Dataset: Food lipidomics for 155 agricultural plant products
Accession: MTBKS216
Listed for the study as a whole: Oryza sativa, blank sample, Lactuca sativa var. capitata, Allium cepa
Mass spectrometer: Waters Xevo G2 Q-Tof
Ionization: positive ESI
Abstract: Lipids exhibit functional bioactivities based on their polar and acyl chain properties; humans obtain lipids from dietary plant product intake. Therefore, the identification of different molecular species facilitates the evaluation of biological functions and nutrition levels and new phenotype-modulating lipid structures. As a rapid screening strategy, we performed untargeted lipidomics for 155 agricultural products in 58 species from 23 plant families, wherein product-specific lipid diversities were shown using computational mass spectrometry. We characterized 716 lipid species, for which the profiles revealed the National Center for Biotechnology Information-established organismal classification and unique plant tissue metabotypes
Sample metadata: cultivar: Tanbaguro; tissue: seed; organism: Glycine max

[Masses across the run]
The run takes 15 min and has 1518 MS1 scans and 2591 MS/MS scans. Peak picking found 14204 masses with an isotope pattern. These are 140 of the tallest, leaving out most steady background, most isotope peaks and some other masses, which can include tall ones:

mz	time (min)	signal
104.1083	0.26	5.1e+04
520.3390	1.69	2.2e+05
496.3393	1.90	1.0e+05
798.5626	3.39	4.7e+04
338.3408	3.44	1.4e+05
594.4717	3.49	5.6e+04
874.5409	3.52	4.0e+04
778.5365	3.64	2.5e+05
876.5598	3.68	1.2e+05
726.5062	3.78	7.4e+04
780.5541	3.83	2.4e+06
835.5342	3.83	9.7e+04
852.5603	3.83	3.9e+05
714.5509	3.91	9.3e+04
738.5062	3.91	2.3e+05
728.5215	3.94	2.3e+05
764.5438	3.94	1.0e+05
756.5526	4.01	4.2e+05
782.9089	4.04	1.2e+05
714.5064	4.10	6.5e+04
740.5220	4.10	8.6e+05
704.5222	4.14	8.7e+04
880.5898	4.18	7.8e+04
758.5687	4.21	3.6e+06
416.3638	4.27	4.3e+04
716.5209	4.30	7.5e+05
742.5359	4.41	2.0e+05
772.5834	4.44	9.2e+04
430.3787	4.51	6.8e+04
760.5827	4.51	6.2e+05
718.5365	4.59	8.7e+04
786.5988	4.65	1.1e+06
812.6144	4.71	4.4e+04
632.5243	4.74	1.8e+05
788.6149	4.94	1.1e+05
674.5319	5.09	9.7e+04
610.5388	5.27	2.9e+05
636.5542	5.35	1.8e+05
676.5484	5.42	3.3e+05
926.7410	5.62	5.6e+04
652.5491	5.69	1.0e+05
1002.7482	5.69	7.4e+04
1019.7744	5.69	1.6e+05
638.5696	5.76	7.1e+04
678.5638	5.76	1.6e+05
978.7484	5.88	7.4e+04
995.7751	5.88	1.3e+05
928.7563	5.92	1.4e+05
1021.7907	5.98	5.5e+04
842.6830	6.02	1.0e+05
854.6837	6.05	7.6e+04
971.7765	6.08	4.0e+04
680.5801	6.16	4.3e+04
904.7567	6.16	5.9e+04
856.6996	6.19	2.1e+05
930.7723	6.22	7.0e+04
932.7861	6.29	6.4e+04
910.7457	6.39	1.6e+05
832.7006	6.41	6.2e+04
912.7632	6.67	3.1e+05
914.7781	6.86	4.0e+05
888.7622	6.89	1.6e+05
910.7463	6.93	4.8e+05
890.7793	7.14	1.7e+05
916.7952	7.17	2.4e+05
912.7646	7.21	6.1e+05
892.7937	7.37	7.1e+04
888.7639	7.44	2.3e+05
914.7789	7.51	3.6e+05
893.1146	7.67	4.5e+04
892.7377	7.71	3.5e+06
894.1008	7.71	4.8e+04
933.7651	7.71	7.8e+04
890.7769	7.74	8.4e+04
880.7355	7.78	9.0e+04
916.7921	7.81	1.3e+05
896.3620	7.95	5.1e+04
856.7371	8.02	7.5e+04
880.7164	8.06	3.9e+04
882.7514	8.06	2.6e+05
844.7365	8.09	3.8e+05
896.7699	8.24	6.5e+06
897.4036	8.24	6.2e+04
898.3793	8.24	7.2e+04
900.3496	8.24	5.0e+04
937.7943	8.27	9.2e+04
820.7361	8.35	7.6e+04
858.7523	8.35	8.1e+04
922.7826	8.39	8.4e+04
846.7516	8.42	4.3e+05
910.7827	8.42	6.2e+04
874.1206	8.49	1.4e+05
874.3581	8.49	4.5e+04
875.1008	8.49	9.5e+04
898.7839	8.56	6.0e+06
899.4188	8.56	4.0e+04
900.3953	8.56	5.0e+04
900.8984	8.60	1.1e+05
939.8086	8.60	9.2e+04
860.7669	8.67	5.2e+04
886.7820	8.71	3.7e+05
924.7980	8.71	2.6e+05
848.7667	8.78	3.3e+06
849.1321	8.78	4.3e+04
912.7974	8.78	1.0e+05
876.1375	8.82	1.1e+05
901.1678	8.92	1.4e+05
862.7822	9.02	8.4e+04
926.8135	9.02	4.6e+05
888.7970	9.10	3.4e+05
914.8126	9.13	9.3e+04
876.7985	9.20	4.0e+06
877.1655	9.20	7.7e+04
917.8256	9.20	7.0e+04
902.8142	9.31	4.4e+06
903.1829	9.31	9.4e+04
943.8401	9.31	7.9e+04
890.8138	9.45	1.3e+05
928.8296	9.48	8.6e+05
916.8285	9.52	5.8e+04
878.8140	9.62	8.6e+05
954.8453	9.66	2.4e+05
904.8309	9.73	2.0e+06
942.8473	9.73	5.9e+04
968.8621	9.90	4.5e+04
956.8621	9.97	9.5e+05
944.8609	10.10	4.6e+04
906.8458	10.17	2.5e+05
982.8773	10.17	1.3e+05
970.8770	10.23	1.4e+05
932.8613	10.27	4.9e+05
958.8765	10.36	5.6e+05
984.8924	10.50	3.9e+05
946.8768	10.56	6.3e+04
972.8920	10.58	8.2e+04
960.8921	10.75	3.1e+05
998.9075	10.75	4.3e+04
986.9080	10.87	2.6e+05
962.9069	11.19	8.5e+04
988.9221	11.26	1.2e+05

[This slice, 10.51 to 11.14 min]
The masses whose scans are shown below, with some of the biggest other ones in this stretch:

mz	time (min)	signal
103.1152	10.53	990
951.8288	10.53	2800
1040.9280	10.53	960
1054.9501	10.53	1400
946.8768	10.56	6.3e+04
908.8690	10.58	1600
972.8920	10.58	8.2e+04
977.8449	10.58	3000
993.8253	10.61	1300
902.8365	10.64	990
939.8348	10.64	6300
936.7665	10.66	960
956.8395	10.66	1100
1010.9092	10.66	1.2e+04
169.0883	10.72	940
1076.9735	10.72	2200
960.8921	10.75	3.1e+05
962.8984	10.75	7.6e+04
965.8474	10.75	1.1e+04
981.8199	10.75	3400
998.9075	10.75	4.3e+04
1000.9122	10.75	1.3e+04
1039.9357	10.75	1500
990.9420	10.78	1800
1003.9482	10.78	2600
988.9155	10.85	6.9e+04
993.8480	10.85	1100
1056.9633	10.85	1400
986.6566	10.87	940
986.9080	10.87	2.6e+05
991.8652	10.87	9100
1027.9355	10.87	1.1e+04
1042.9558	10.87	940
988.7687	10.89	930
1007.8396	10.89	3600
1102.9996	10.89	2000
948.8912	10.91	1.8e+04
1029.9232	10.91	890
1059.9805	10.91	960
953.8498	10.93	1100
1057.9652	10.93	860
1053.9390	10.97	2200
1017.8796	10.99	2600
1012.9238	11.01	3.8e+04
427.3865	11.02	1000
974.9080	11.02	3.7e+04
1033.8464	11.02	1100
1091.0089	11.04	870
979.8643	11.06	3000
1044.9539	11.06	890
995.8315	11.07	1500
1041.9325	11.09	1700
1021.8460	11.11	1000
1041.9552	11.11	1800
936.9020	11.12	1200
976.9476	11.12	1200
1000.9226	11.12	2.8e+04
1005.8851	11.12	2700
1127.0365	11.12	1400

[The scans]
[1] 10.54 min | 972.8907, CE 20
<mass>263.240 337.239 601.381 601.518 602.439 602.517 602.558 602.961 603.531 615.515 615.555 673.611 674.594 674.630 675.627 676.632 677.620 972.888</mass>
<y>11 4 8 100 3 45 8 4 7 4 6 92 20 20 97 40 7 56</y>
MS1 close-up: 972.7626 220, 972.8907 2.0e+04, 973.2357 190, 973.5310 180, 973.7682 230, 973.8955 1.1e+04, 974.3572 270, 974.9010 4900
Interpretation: The ion is C62H118NO6+. Likely class: Glycerolipids.
Assigned peaks:
601.518 C39H69O4+
602.517 C38H68NO4+
615.555 C37H75O6+
673.611 C44H81O4+
674.630 C40H84NO6+
675.627 C44H83O4+
972.888 precursor

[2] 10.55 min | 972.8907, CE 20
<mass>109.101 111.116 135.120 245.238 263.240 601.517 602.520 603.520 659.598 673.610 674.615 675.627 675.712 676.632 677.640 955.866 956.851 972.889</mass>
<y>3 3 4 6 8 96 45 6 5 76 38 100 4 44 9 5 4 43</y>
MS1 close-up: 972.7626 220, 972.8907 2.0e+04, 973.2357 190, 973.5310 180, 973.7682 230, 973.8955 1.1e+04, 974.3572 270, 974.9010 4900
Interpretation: Level 3: TG 59:3 | C62H114O6 | [M+NH4]+.
Assigned peaks:
601.517 C39H69O4+
659.598 C43H79O4+
673.610 C44H81O4+
675.627 C44H83O4+
955.866 C62H115O6+ loss of NH3
972.889 precursor

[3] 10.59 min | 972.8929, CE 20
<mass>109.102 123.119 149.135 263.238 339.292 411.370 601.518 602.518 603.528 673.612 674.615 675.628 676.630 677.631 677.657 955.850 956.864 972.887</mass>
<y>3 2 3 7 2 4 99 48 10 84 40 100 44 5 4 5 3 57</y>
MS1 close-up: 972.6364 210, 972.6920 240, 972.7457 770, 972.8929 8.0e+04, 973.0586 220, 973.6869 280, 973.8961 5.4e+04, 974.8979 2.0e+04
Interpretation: Formula only (level 4): ion C62H118NO6+; adduct uncertain.
Assigned peaks:
263.238 C18H31O+
601.518 C39H69O4+
602.518 C38H68NO4+
673.612 C44H81O4+
675.628 C44H83O4+
972.887 precursor

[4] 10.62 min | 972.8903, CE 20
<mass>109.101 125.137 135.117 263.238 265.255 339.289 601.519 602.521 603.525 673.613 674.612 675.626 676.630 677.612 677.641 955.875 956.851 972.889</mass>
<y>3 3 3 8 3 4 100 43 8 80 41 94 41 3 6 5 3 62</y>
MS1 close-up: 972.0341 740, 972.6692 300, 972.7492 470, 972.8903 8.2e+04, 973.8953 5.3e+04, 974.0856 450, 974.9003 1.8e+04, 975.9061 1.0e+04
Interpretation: The ion is C62H118NO6+. Likely class: Glycerolipids.
Assigned peaks:
263.238 C18H31O+
601.519 C39H69O4+
673.613 C44H81O4+
674.612 C43H80NO4+
675.626 C44H83O4+
677.641 C44H85O4+
955.875 C62H115O6+ loss of NH3
972.889 precursor

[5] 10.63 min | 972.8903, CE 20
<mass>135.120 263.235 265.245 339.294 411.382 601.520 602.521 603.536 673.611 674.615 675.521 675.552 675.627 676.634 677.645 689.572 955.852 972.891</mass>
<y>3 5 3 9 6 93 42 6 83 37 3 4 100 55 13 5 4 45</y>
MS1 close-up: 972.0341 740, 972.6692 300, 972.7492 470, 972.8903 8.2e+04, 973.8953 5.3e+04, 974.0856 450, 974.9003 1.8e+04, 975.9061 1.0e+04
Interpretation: [M+NH4]+ of TG 59:3, C62H114O6 (rule-based lipid annotation). Only the total of carbons and double bonds is known.
Assigned peaks:
263.235 C18H31O+
411.382 C26H51O3+
601.520 C39H69O4+
603.536 C39H71O4+
673.611 C44H81O4+
675.627 C44H83O4+
677.645 C44H85O4+
689.572 C43H77O6+
972.891 precursor

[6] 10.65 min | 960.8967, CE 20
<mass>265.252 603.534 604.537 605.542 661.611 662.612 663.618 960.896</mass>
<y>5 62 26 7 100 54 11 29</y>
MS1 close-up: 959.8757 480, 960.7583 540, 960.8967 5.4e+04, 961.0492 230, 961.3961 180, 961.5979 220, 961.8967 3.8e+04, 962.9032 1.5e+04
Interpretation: The ion is C61H118NO6+. Likely class: Glycerolipids.
Assigned peaks:
265.252 C18H33O+
603.534 C39H71O4+
661.611 C43H81O4+
662.612 C42H80NO4+
960.896 precursor

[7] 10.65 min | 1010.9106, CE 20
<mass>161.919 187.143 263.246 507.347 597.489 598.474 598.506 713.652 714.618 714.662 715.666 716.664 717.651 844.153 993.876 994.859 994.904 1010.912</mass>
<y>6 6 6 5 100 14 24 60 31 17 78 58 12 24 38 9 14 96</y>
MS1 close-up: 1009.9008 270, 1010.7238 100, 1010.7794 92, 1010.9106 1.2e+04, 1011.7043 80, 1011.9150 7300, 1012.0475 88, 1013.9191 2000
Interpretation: The ion is C65H120NO6+.
Assigned peaks:
507.347 C33H47O4+
597.489 C39H65O4+
598.506 C35H68NO6+
714.618 C46H82O5+•
714.662 C43H88NO6+
716.664 C47H88O4+•
1010.912 precursor

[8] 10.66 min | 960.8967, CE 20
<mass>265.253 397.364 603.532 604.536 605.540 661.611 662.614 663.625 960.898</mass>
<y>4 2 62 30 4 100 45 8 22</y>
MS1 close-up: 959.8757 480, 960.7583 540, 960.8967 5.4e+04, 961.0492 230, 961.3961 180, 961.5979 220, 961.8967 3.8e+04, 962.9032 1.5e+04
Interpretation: Lipid: TG 58:2 (C61H114O6, [M+NH4]+).
Assigned peaks:
265.253 C18H33O+
603.532 C39H71O4+
661.611 C43H81O4+
663.625 C43H83O4+
960.898 precursor

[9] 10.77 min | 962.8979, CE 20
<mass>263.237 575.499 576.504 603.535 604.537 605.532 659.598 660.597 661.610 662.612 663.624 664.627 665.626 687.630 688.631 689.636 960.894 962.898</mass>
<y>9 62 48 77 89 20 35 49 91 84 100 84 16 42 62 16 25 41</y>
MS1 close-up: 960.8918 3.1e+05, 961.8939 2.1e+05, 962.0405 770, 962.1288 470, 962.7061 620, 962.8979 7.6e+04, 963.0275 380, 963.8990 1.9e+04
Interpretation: The ion is C61H118NO6+. The selected precursor is its M+2 isotope peak.

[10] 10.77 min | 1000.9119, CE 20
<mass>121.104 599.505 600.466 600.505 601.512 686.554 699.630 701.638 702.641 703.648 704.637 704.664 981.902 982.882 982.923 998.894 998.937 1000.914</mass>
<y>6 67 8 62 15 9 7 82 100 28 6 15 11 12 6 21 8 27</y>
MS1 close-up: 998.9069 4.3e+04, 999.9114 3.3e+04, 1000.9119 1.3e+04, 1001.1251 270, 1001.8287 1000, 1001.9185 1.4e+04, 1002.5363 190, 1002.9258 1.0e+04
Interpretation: The ion is C64H120NO6+. The selected precursor is its M+2 isotope peak.

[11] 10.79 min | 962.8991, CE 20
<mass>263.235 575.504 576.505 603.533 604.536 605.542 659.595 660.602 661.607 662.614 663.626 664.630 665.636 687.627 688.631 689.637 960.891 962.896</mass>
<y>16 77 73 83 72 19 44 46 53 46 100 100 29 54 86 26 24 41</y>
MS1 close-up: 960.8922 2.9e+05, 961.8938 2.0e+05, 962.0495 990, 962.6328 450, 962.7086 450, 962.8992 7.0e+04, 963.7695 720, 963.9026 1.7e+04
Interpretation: The ion is C61H118NO6+. The selected precursor is its M+2 isotope peak.

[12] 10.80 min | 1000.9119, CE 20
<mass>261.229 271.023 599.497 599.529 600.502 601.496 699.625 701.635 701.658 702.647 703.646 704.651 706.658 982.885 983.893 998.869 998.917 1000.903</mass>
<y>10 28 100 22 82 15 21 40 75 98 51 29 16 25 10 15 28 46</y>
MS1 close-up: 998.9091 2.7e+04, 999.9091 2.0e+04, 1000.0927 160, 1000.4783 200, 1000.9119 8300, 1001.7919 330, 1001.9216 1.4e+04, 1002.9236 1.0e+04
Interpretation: The ion is C64H120NO6+. The selected precursor is its M+2 isotope peak.

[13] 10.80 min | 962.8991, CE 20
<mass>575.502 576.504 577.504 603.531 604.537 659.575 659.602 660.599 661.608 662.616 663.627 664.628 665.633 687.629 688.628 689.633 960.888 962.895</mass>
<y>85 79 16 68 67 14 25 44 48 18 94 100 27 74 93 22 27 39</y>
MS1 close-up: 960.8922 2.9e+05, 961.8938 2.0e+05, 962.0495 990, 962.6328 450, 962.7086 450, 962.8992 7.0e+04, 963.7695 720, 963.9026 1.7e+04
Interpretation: The ion is C61H118NO6+. Likely class: Glycerolipids. The selected precursor is its M+2 isotope peak.

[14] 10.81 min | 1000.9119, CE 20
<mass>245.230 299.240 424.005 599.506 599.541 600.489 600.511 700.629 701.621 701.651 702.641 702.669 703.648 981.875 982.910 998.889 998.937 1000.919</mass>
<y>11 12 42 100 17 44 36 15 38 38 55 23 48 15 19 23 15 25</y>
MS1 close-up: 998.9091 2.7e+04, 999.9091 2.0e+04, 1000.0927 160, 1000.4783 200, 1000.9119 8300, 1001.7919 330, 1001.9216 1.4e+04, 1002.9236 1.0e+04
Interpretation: The ion is C64H120NO6+. The selected precursor is its M+2 isotope peak.

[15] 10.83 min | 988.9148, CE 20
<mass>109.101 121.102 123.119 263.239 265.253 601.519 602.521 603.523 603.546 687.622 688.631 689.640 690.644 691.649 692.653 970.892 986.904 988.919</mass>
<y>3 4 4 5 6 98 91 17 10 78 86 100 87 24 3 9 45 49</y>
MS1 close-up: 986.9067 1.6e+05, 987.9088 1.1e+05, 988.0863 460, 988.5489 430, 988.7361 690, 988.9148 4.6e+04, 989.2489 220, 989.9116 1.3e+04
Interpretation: The ion is C63H120NO6+. Likely class: Glycerolipids. The selected precursor is its M+2 isotope peak.

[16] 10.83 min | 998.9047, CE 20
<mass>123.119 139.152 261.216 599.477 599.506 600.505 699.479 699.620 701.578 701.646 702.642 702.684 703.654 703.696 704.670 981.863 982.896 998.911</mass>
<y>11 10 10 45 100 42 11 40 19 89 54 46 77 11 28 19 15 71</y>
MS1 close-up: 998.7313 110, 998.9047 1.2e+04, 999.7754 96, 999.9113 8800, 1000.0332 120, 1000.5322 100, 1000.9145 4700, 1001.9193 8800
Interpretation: Tentative composition C64H120NO6+. This scan alone may not settle the call.
Assigned peaks:
599.506 C39H67O4+
699.620 C45H81NO4+•
701.646 C46H85O4+
702.642 C45H84NO4+
703.696 C47H91O3+
982.896 C64H118O6+•
998.911 precursor

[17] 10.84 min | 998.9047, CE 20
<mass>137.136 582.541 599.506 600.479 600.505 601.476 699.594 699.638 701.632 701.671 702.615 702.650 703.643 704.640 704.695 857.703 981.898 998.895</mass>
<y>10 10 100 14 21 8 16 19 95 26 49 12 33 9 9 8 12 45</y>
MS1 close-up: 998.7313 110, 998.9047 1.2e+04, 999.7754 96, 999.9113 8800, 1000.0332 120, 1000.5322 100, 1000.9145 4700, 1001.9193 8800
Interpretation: Tentative composition C64H120NO6+. Likely class: Glycerolipids.
Assigned peaks:
582.541 C40H70O2+•
599.506 C39H67O4+
600.479 C38H64O5+•
699.594 C45H79O5+
701.632 C45H83NO4+•
701.671 C46H87NO3+•
702.615 C45H82O5+•
702.650 C46H86O4+•
703.643 C45H85NO4+•
704.695 C46H90NO3+

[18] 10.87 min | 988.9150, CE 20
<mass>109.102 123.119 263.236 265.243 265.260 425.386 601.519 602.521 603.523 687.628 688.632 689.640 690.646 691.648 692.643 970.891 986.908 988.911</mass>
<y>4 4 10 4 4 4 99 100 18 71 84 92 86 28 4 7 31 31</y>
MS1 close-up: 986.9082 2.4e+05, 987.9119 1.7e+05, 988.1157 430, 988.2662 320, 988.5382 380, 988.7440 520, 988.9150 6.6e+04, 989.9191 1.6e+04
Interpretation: The ion is C63H120NO6+. The selected precursor is its M+2 isotope peak.

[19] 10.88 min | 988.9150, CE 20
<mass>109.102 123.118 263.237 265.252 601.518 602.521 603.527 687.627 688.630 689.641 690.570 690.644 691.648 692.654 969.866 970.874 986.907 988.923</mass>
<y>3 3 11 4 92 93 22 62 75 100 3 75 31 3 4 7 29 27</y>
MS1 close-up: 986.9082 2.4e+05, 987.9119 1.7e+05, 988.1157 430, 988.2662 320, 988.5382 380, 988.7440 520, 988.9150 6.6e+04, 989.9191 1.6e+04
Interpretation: The ion is C63H120NO6+. Likely class: Glycerolipids. The selected precursor is its M+2 isotope peak.

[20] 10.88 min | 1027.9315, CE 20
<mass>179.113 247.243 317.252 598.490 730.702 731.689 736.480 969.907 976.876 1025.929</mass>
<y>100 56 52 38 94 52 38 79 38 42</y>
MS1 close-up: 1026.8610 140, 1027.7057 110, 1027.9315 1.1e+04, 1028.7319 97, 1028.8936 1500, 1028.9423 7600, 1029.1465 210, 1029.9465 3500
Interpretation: Tentative composition C65H123N2O6+. Another ion of the same compound would help confirm this.

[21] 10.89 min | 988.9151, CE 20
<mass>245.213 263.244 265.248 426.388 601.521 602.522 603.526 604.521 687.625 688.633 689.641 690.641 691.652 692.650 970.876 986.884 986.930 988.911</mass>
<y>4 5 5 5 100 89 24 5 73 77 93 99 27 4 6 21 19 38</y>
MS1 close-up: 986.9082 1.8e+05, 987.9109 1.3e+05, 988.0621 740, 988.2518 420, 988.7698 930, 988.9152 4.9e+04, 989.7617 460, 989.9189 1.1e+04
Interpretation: The ion is C63H120NO6+. Likely class: Glycerolipids. The selected precursor is its M+2 isotope peak.

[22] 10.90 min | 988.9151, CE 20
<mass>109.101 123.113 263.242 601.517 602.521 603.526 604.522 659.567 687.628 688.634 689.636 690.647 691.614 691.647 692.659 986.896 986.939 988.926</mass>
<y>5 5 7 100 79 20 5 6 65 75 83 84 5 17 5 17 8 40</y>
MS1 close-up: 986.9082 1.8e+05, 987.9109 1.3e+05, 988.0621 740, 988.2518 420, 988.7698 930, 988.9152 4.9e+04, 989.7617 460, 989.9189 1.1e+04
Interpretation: The ion is C63H120NO6+. The selected precursor is its M+2 isotope peak.

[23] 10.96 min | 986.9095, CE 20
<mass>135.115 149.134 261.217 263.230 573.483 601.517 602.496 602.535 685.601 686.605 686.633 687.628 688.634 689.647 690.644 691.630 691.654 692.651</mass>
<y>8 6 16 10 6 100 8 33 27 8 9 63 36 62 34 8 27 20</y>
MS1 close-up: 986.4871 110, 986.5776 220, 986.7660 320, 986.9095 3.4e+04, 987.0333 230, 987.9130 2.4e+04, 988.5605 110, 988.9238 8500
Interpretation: The ion is C63H120NO6+. Likely class: Glycerolipids. This scan alone may not settle the call.
Assigned peaks:
601.517 C39H69O4+
602.535 C35H72NO6+
685.601 C44H79NO4+•
686.633 C41H84NO6+
687.628 C45H83O4+
688.634 C45H84O4+•
689.647 C45H85O4+
692.651 C44H86NO4+

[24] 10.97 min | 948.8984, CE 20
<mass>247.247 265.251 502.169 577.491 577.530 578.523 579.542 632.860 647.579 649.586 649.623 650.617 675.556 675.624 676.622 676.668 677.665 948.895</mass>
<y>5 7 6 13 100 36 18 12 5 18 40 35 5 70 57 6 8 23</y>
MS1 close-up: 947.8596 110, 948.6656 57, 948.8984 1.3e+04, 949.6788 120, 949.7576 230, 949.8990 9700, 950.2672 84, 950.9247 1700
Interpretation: The ion is C60H118NO6+. This scan alone may not settle the call.

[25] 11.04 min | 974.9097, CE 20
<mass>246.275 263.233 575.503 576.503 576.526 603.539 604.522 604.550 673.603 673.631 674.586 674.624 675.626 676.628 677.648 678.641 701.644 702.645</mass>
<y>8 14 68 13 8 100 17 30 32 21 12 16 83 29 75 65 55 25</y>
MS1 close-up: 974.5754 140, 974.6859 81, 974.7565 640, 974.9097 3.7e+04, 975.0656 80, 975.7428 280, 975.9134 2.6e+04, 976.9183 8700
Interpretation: The ion is C62H120NO6+. Likely class: Glycerolipids.
Assigned peaks:
575.503 C37H67O4+
604.550 C35H74NO6+
673.603 C43H79NO4+•
673.631 C41H85O6+
674.586 C43H78O5+•
674.624 C44H82O4+•
675.626 C44H83O4+
677.648 C44H85O4+
678.641 C43H84NO4+
701.644 C46H85O4+

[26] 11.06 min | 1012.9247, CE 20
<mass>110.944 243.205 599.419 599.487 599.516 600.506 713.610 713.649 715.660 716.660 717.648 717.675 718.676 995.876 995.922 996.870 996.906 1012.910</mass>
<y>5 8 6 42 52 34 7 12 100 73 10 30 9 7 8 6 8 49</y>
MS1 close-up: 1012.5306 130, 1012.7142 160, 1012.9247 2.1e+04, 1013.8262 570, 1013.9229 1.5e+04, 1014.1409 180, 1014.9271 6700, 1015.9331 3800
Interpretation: The ion is C65H122NO6+. This scan alone may not settle the call.
Assigned peaks:
599.487 C38H65NO4+•
713.610 C46H81O5+
715.660 C47H87O4+
717.675 C47H89O4+

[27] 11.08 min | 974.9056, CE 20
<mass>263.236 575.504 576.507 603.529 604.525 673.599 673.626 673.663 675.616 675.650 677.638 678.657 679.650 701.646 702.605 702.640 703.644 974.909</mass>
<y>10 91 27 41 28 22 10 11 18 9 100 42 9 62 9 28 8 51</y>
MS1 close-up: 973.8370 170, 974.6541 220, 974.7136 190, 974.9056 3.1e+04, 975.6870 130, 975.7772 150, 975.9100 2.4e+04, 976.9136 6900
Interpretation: The ion is C62H120NO6+.

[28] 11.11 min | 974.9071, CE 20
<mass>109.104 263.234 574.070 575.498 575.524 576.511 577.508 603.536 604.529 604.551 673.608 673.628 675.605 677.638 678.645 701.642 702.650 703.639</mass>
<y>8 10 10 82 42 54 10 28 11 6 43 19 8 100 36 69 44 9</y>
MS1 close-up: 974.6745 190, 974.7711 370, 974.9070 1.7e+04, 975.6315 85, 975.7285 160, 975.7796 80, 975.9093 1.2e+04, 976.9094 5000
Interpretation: The ion is C62H120NO6+. This scan alone may not settle the call.

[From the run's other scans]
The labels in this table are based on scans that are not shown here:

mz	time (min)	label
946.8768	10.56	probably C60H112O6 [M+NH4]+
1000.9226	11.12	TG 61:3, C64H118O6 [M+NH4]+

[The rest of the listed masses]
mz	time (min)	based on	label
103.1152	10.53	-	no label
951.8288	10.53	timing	probably [M+Na]+ of the molecule that gives 946.8768 (C60H112O6)
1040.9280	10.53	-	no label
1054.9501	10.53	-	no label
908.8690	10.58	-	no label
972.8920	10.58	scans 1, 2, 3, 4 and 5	TG 59:3, C62H114O6 [M+NH4]+
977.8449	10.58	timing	probably [M+Na]+ of the molecule that gives 972.8920 (TG 59:3)
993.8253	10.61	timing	probably [M+K]+ of the molecule that gives 972.8920 (TG 59:3)
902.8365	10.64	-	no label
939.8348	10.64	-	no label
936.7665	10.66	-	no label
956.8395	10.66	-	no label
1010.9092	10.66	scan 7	C65H120NO6+
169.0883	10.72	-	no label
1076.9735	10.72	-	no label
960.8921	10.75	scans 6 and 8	TG 58:2, C61H114O6 [M+NH4]+
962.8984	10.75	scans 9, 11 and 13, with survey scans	probably an isotope peak of 960.8921
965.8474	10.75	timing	probably [M+Na]+ of the molecule that gives 960.8921 (TG 58:2)
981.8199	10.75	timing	probably [M+K]+ of the molecule that gives 960.8921 (TG 58:2)
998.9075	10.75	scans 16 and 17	tentatively C64H120NO6+
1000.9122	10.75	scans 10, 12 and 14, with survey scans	probably an isotope peak of 998.9075
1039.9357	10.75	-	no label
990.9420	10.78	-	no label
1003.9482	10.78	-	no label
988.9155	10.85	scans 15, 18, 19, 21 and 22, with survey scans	probably an isotope peak of 986.9080
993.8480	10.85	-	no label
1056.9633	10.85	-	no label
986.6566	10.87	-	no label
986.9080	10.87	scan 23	probably C63H120NO6+, which with 991.8652 and 1007.8396 fits [M+NH4]+ of C63H116O6
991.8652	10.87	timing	probably [M+Na]+ of the molecule that gives 986.9080 (C63H116O6)
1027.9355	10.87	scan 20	tentatively C65H123N2O6+
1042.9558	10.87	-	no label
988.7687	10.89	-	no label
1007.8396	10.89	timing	probably [M+K]+ of the molecule that gives 986.9080 (C63H116O6)
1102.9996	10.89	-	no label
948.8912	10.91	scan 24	probably C60H118NO6+
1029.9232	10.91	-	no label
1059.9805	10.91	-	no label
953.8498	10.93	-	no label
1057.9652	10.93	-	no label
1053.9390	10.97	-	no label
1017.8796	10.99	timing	probably [M+Na]+ of the molecule that gives 1012.9238 (C65H118O6)
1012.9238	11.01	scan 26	probably C65H122NO6+, which with 1017.8796 and 1033.8464 fits [M+NH4]+ of C65H118O6
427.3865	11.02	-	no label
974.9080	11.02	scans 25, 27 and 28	C62H120NO6+, which with 979.8643 and 995.8315 fits [M+NH4]+ of C62H116O6
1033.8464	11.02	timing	probably [M+K]+ of the molecule that gives 1012.9238 (C65H118O6)
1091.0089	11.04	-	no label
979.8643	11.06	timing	probably [M+Na]+ of the molecule that gives 974.9080 (C62H116O6)
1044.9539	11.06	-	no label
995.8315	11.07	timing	probably [M+K]+ of the molecule that gives 974.9080 (C62H116O6)
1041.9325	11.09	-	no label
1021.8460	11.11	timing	probably [M+K]+ of the molecule that gives 1000.9226 (TG 61:3)
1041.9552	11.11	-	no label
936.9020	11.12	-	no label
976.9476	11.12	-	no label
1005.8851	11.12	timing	probably [M+Na]+ of the molecule that gives 1000.9226 (TG 61:3)
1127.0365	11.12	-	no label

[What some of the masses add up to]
- At 10.56 min, 2 masses probably come from one molecule, C60H112O6: 946.8768 [M+NH4]+ and 951.8288 [M+Na]+.
- At 10.58 min, 3 masses probably come from one molecule, TG 59:3 (C62H114O6): 972.8920 [M+NH4]+, 977.8449 [M+Na]+ and 993.8253 [M+K]+.
- At 10.75 min, 3 masses probably come from one molecule, TG 58:2 (C61H114O6): 960.8921 [M+NH4]+, 965.8474 [M+Na]+ and 981.8199 [M+K]+.
- At 10.87 min, 3 masses probably come from one molecule, C63H116O6: 986.9080 [M+NH4]+, 991.8652 [M+Na]+ and 1007.8396 [M+K]+.
- At 11.01 min, 3 masses probably come from one molecule, C65H118O6: 1012.9238 [M+NH4]+, 1017.8796 [M+Na]+ and 1033.8464 [M+K]+.
- At 11.02 min, 3 masses probably come from one molecule, C62H116O6: 974.9080 [M+NH4]+, 979.8643 [M+Na]+ and 995.8315 [M+K]+.
- At 11.12 min, 3 masses probably come from one molecule, TG 61:3 (C64H118O6): 1000.9226 [M+NH4]+, 1005.8851 [M+Na]+ and 1021.8460 [M+K]+.